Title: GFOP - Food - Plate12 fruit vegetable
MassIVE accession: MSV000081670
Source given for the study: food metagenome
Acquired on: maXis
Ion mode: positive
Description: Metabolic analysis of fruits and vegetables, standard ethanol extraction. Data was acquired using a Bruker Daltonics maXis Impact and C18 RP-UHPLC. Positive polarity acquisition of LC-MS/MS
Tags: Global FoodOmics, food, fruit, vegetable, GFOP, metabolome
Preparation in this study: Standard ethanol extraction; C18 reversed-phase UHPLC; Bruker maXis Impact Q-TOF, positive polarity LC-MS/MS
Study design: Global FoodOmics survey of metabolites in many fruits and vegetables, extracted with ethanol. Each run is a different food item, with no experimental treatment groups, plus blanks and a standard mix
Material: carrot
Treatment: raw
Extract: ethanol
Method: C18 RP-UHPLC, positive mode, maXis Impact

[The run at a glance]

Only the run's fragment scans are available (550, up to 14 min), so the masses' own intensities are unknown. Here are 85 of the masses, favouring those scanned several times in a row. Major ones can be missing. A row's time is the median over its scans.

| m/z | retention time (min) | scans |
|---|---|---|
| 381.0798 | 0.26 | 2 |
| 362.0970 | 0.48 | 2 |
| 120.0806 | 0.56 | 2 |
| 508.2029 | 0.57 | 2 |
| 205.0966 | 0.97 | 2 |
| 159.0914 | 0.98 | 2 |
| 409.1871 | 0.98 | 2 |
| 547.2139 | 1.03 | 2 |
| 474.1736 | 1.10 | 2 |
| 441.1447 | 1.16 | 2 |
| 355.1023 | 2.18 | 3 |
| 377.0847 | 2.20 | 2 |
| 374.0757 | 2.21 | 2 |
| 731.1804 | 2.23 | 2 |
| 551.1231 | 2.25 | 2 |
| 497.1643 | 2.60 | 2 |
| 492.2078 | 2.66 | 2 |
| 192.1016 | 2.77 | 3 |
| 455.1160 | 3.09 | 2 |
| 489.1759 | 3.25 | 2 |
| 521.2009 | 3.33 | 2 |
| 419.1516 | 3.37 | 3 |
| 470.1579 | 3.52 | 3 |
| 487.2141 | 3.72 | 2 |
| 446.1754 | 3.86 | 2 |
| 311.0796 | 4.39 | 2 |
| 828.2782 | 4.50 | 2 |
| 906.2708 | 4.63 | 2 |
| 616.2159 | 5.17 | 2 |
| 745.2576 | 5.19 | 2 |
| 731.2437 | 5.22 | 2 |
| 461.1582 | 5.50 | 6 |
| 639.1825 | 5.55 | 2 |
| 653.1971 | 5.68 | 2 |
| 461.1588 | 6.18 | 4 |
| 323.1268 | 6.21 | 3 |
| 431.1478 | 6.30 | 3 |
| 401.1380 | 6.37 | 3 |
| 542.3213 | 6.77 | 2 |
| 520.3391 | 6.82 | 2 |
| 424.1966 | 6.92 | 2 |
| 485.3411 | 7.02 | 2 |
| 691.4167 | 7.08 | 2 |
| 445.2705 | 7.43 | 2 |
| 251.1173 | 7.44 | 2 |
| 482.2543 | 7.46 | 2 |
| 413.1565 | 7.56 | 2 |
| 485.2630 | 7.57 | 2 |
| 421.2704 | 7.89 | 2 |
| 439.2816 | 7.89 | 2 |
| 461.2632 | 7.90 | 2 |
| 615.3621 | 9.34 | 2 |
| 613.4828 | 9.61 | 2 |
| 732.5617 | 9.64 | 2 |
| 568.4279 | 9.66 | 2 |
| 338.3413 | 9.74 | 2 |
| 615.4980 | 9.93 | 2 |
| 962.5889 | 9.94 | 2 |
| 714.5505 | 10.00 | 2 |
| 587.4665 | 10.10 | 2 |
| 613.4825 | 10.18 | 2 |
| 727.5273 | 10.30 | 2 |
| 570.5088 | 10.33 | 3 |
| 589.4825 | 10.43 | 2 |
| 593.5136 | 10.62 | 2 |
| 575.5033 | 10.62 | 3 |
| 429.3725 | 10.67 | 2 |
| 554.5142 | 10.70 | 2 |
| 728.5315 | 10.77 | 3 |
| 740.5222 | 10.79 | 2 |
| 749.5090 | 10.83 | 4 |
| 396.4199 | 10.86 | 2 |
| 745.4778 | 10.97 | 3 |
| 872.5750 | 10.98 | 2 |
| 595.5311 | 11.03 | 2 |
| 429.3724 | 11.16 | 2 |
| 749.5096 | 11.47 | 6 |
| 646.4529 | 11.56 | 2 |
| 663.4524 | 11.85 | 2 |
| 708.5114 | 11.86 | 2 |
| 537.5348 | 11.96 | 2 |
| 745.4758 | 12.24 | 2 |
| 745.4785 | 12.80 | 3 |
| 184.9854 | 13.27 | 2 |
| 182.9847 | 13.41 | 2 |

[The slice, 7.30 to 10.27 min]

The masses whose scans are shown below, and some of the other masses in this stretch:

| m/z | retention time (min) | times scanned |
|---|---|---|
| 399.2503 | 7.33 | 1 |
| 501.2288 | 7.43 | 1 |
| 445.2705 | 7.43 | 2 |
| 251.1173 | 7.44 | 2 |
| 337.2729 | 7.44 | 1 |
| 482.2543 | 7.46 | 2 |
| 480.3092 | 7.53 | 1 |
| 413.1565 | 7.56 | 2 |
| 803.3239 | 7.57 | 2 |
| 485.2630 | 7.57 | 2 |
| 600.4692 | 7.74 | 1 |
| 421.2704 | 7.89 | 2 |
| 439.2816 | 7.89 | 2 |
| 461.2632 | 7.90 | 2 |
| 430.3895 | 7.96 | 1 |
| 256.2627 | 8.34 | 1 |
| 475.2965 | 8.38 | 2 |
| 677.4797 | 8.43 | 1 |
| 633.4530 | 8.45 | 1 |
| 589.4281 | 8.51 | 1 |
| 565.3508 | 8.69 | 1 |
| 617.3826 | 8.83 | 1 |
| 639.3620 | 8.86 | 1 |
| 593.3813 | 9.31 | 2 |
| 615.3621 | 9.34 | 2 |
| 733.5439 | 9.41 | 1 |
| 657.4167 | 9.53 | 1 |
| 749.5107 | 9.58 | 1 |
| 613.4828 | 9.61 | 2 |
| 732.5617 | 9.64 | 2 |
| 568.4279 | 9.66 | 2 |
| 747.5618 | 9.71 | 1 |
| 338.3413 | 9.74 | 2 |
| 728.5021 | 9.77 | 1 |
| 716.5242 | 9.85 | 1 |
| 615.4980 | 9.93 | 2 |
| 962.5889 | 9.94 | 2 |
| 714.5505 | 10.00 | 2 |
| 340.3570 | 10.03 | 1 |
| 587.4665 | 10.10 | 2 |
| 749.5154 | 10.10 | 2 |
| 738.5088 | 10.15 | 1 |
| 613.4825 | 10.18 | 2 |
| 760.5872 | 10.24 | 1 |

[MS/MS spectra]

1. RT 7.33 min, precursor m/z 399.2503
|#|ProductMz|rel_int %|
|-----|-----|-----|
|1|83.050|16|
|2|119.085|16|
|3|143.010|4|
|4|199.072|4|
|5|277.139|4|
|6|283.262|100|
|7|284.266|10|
Tentative composition C18H40O7P+. Much of the strong signal is not assigned to this ion.

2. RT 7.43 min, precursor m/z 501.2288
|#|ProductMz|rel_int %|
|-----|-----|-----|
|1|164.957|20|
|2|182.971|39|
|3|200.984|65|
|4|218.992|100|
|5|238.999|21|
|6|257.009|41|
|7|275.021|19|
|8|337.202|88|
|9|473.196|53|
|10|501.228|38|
Losses from the precursor: C2H4 to 473.196. No formula scored well. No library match.

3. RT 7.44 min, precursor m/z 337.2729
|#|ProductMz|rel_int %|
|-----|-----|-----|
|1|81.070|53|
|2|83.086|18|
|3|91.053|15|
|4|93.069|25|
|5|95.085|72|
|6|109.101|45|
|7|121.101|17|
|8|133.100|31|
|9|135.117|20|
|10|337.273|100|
A weak lead: MG 18:2, C21H38O4, [M+H-H2O]+. Confidence 0.57.
Peak assignments:
- 337.273 precursor
- 135.117 C10H15+
- 133.100 C10H13+
- 121.101 C9H13+
- 109.101 C8H13+
- 95.085 C7H11+
- 93.069 C7H9+
- 91.053 C7H7+
- 81.070 C6H9+

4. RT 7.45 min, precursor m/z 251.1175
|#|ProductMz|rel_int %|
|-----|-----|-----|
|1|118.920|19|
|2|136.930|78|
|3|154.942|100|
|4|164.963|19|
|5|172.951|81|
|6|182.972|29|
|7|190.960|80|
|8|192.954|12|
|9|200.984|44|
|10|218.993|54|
Likely inorganic or metal-containing ion. Confidence 0.80.

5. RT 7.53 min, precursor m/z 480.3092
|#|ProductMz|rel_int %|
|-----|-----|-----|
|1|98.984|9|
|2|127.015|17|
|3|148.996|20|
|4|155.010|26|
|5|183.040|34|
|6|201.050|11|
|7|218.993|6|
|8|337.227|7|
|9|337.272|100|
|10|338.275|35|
Likely formula C23H43O7P ([M+NH4]+, ion C23H47NO7P+). Another ion of the same compound would help confirm this. Confidence 0.79.
Peak assignments:
- 337.272 C21H37O3+
- 155.010 C3H8O5P+
- 127.015 C2H8O4P+
- 98.984 H4O4P+

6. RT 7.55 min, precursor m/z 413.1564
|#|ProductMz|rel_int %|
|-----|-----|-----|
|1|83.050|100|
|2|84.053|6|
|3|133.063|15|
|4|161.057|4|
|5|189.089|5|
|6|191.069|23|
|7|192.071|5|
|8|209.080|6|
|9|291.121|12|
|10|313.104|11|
Tentatively CC=C(C)C(=O)OC(C)C(OC(=O)C(C)=CC)c1cc(OC)c2c(c1)OCO2 (C21H26O7, [M+Na]+). Confidence 0.51. Likely class: Benzodioxoles.
Peak assignments:
- 313.104 C16H18NaO5+
- 291.121 C16H19O5+
- 209.080 C11H13O4+
- 191.069 C11H11O3+
- 133.063 C9H9O+
- 83.050 C5H7O+
Chance of each structure for C21H26O7 [M+Na]+:
- CC=C(C)C(=O)OC(C)C(OC(=O)C(C)=CC)c1cc(OC)c2c(c1)OCO2 51%
- not listed 49%

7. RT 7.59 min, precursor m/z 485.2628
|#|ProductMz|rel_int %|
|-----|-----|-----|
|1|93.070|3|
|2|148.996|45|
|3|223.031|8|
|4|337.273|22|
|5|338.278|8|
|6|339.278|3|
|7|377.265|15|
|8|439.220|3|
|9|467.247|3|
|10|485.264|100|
Appears at about the same time as scan 5, and the two masses fit one molecule, C23H43O7P, as [M+NH4]+ there and [M+Na]+ here. Tentatively CCCCCC=CCC=CCCCCCCCC(=O)OCC(O)COP(=O)(O)OCC or a related isomer (C23H43O7P, [M+Na]+). Confidence 0.56.
Peak assignments:
- 485.264 precursor
- 439.220 C21H37NaO6P+ loss of C2H6O
- 377.265 C21H38NaO4+
- 337.273 C21H37O3+
- 148.996 C2H7NaO4P+
- 93.070 C7H9+

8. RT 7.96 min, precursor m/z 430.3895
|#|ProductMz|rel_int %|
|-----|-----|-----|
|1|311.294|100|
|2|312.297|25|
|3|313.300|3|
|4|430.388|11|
Tentatively bis(2-hydroxyethyl)-methyl-(2-octadecanoyloxyethyl)azanium, CCCCCCCCCCCCCCCCCC(=O)OCC[N+](C)(CCO)CCO or a related isomer (C25H52NO4, [M]+). Confidence 0.62.
Peak assignments:
- 430.388 precursor
- 311.294 C20H39O2+

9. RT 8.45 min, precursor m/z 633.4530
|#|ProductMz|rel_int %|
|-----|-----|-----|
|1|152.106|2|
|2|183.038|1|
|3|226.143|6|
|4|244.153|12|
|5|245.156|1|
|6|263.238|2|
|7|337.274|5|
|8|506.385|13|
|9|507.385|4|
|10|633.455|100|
Tentative composition C32H66NaO10+. Another ion of the same compound would help confirm this.

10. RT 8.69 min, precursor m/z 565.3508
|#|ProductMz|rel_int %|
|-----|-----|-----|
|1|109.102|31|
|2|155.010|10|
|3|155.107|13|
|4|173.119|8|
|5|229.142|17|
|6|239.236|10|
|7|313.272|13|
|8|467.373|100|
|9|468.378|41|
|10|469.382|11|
Likely the lipid PA 25:1;O (C28H53O9P, [M+H]+). Confidence 0.78.
Peak assignments:
- 467.373 C28H51O5+ loss of H3PO4
- 313.272 C19H37O3+
- 239.236 C16H31O+
- 229.142 C12H21O4+
- 155.010 C3H8O5P+
- 109.102 C8H13+

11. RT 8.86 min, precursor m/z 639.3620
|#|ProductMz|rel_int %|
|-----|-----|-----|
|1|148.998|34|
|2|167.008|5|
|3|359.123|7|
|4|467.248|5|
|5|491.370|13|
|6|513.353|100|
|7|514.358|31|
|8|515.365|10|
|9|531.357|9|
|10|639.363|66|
Tentative composition C32H57NaO9P+. Confidence 0.50.
Peak assignments:
- 639.363 precursor
- 531.357 C30H53NaO4P+
- 167.008 C2H9NaO5P+

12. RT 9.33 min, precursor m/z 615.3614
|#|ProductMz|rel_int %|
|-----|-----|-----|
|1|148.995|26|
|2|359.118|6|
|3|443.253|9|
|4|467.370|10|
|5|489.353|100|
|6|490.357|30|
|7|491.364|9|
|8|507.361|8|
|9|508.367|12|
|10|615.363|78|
Likely formula C30H57O9P ([M+Na]+, ion C30H57NaO9P+). Confidence 0.81.
Peak assignments:
- 615.363 precursor
- 489.353 C28H50NaO5+
Chance of each structure for C30H57O9P [M+Na]+:
- CCCCCCCCCCCCCCCC(=O)OCC(COP(=O)(O)OCC)OC(=O)CCCCCCCC=O (in silico) 20%
- not listed 80%

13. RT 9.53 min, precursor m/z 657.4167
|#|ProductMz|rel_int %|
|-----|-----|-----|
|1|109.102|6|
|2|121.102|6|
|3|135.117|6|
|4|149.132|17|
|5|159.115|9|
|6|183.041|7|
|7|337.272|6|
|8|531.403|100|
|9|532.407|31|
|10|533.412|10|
Small ions: 149.132 C11H17+, 135.117 C10H15+. No formula scored well. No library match.

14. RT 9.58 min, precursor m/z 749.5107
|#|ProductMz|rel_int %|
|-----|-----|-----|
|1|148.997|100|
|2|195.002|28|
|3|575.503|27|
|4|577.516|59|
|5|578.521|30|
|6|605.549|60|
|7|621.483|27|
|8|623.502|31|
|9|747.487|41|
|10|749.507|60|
Likely formula C41H75O8P ([M+Na]+, ion C41H75NaO8P+). Confidence 0.77.
Peak assignments:
- 749.507 precursor
- 605.549 C39H73O4+
- 575.503 C37H67O4+
- 195.002 C3H9NaO6P+
- 148.997 C2H7NaO4P+

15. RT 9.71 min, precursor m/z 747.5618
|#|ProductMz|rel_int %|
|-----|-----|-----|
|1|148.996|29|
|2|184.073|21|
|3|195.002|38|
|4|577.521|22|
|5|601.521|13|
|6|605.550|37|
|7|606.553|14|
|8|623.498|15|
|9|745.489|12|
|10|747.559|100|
No formula scored well. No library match.

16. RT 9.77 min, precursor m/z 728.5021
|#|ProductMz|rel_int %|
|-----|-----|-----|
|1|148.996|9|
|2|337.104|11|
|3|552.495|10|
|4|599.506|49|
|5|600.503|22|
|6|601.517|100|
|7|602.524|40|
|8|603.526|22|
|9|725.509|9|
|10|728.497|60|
No formula scored well. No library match.

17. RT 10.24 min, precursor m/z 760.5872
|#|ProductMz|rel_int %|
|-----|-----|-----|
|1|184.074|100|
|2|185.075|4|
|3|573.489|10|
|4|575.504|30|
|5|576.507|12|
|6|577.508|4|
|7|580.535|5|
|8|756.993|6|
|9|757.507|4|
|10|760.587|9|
Level 3: PC 34:1 | C42H82NO8P | [M+H]+.
Peak assignments:
- 760.587 precursor
- 184.074 C5H15NO4P+

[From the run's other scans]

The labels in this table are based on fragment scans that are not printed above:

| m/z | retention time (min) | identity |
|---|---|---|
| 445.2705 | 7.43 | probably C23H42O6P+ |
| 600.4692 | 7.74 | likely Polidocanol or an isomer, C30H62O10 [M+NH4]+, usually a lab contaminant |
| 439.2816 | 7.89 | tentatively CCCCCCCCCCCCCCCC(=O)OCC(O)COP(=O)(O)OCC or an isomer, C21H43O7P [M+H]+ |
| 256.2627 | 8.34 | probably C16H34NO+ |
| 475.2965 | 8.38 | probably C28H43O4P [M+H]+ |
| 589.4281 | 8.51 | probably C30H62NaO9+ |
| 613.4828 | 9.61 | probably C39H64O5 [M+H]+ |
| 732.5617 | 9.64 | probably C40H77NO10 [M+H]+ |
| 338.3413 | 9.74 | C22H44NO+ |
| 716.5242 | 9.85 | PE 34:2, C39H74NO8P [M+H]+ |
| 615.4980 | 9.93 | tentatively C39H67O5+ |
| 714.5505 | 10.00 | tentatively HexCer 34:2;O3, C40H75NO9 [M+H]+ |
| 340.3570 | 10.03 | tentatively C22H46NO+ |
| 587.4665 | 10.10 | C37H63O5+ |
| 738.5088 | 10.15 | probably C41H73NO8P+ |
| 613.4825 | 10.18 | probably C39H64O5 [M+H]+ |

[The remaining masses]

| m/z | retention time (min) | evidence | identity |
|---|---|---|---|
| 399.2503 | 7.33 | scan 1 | tentatively C18H40O7P+ (the spectrum may be mixed) |
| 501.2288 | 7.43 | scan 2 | no label |
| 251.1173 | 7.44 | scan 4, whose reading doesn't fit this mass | no label |
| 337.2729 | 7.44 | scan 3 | tentatively MG 18:2, C21H38O4 [M+H-H2O]+ |
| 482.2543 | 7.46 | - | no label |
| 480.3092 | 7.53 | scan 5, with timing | probably [M+NH4]+ of the molecule that gives 485.2630 (tentatively CCCCCC=CCC=CCCCCCCCC(=O)OCC(O)COP(=O)(O)OCC or an isomer) |
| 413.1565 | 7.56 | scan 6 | tentatively CC=C(C)C(=O)OC(C)C(OC(=O)C(C)=CC)c1cc(OC)c2c(c1)OCO2, C21H26O7 [M+Na]+ |
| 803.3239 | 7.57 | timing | probably [2M+Na]+ of the molecule that gives 413.1565 (C21H26O7) |
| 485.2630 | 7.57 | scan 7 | tentatively CCCCCC=CCC=CCCCCCCCC(=O)OCC(O)COP(=O)(O)OCC or an isomer, C23H43O7P [M+Na]+ |
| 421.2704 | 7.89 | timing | probably [M+H-H2O]+ of the molecule that gives 439.2816 (tentatively CCCCCCCCCCCCCCCC(=O)OCC(O)COP(=O)(O)OCC or an isomer) |
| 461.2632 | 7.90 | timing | probably [M+Na]+ of the molecule that gives 439.2816 (tentatively CCCCCCCCCCCCCCCC(=O)OCC(O)COP(=O)(O)OCC or an isomer) |
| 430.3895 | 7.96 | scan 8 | tentatively bis(2-hydroxyethyl)-methyl-(2-octadecanoyloxyethyl)azanium or an isomer, C25H52NO4 [M]+, usually a lab contaminant |
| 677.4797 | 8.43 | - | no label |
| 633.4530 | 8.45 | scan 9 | tentatively C32H66NaO10+ |
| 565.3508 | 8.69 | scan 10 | likely PA 25:1;O, C28H53O9P [M+H]+ |
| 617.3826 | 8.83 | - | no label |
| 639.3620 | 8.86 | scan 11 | tentatively C32H57NaO9P+ |
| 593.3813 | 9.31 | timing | probably [M+H]+ of the molecule that gives 615.3621 (C30H57O9P) |
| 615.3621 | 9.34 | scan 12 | probably C30H57O9P [M+Na]+ |
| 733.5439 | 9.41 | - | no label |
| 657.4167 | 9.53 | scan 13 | no label |
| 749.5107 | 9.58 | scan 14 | probably C41H75O8P [M+Na]+ |
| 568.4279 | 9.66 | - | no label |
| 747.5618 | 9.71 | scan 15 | no label |
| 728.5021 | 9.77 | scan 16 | no label |
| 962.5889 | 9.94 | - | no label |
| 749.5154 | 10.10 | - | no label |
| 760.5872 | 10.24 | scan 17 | PC 34:1, C42H82NO8P [M+H]+ |

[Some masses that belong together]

- At 7.56 min, 2 masses probably come from one molecule, tentatively CC=C(C)C(=O)OC(C)C(OC(=O)C(C)=CC)c1cc(OC)c2c(c1)OCO2 (C21H26O7): 413.1565 [M+Na]+ and 803.3239 [2M+Na]+.
- At 7.57 min, 2 masses probably come from one molecule, tentatively CCCCCC=CCC=CCCCCCCCC(=O)OCC(O)COP(=O)(O)OCC or an isomer (C23H43O7P): 485.2630 [M+Na]+ and 480.3092 [M+NH4]+.
- At 7.89 min, 3 masses probably come from one molecule, tentatively CCCCCCCCCCCCCCCC(=O)OCC(O)COP(=O)(O)OCC or an isomer (C21H43O7P): 439.2816 [M+H]+, 461.2632 [M+Na]+ and 421.2704 [M+H-H2O]+.
- At 9.34 min, 2 masses probably come from one molecule, C30H57O9P: 615.3621 [M+Na]+ and 593.3813 [M+H]+.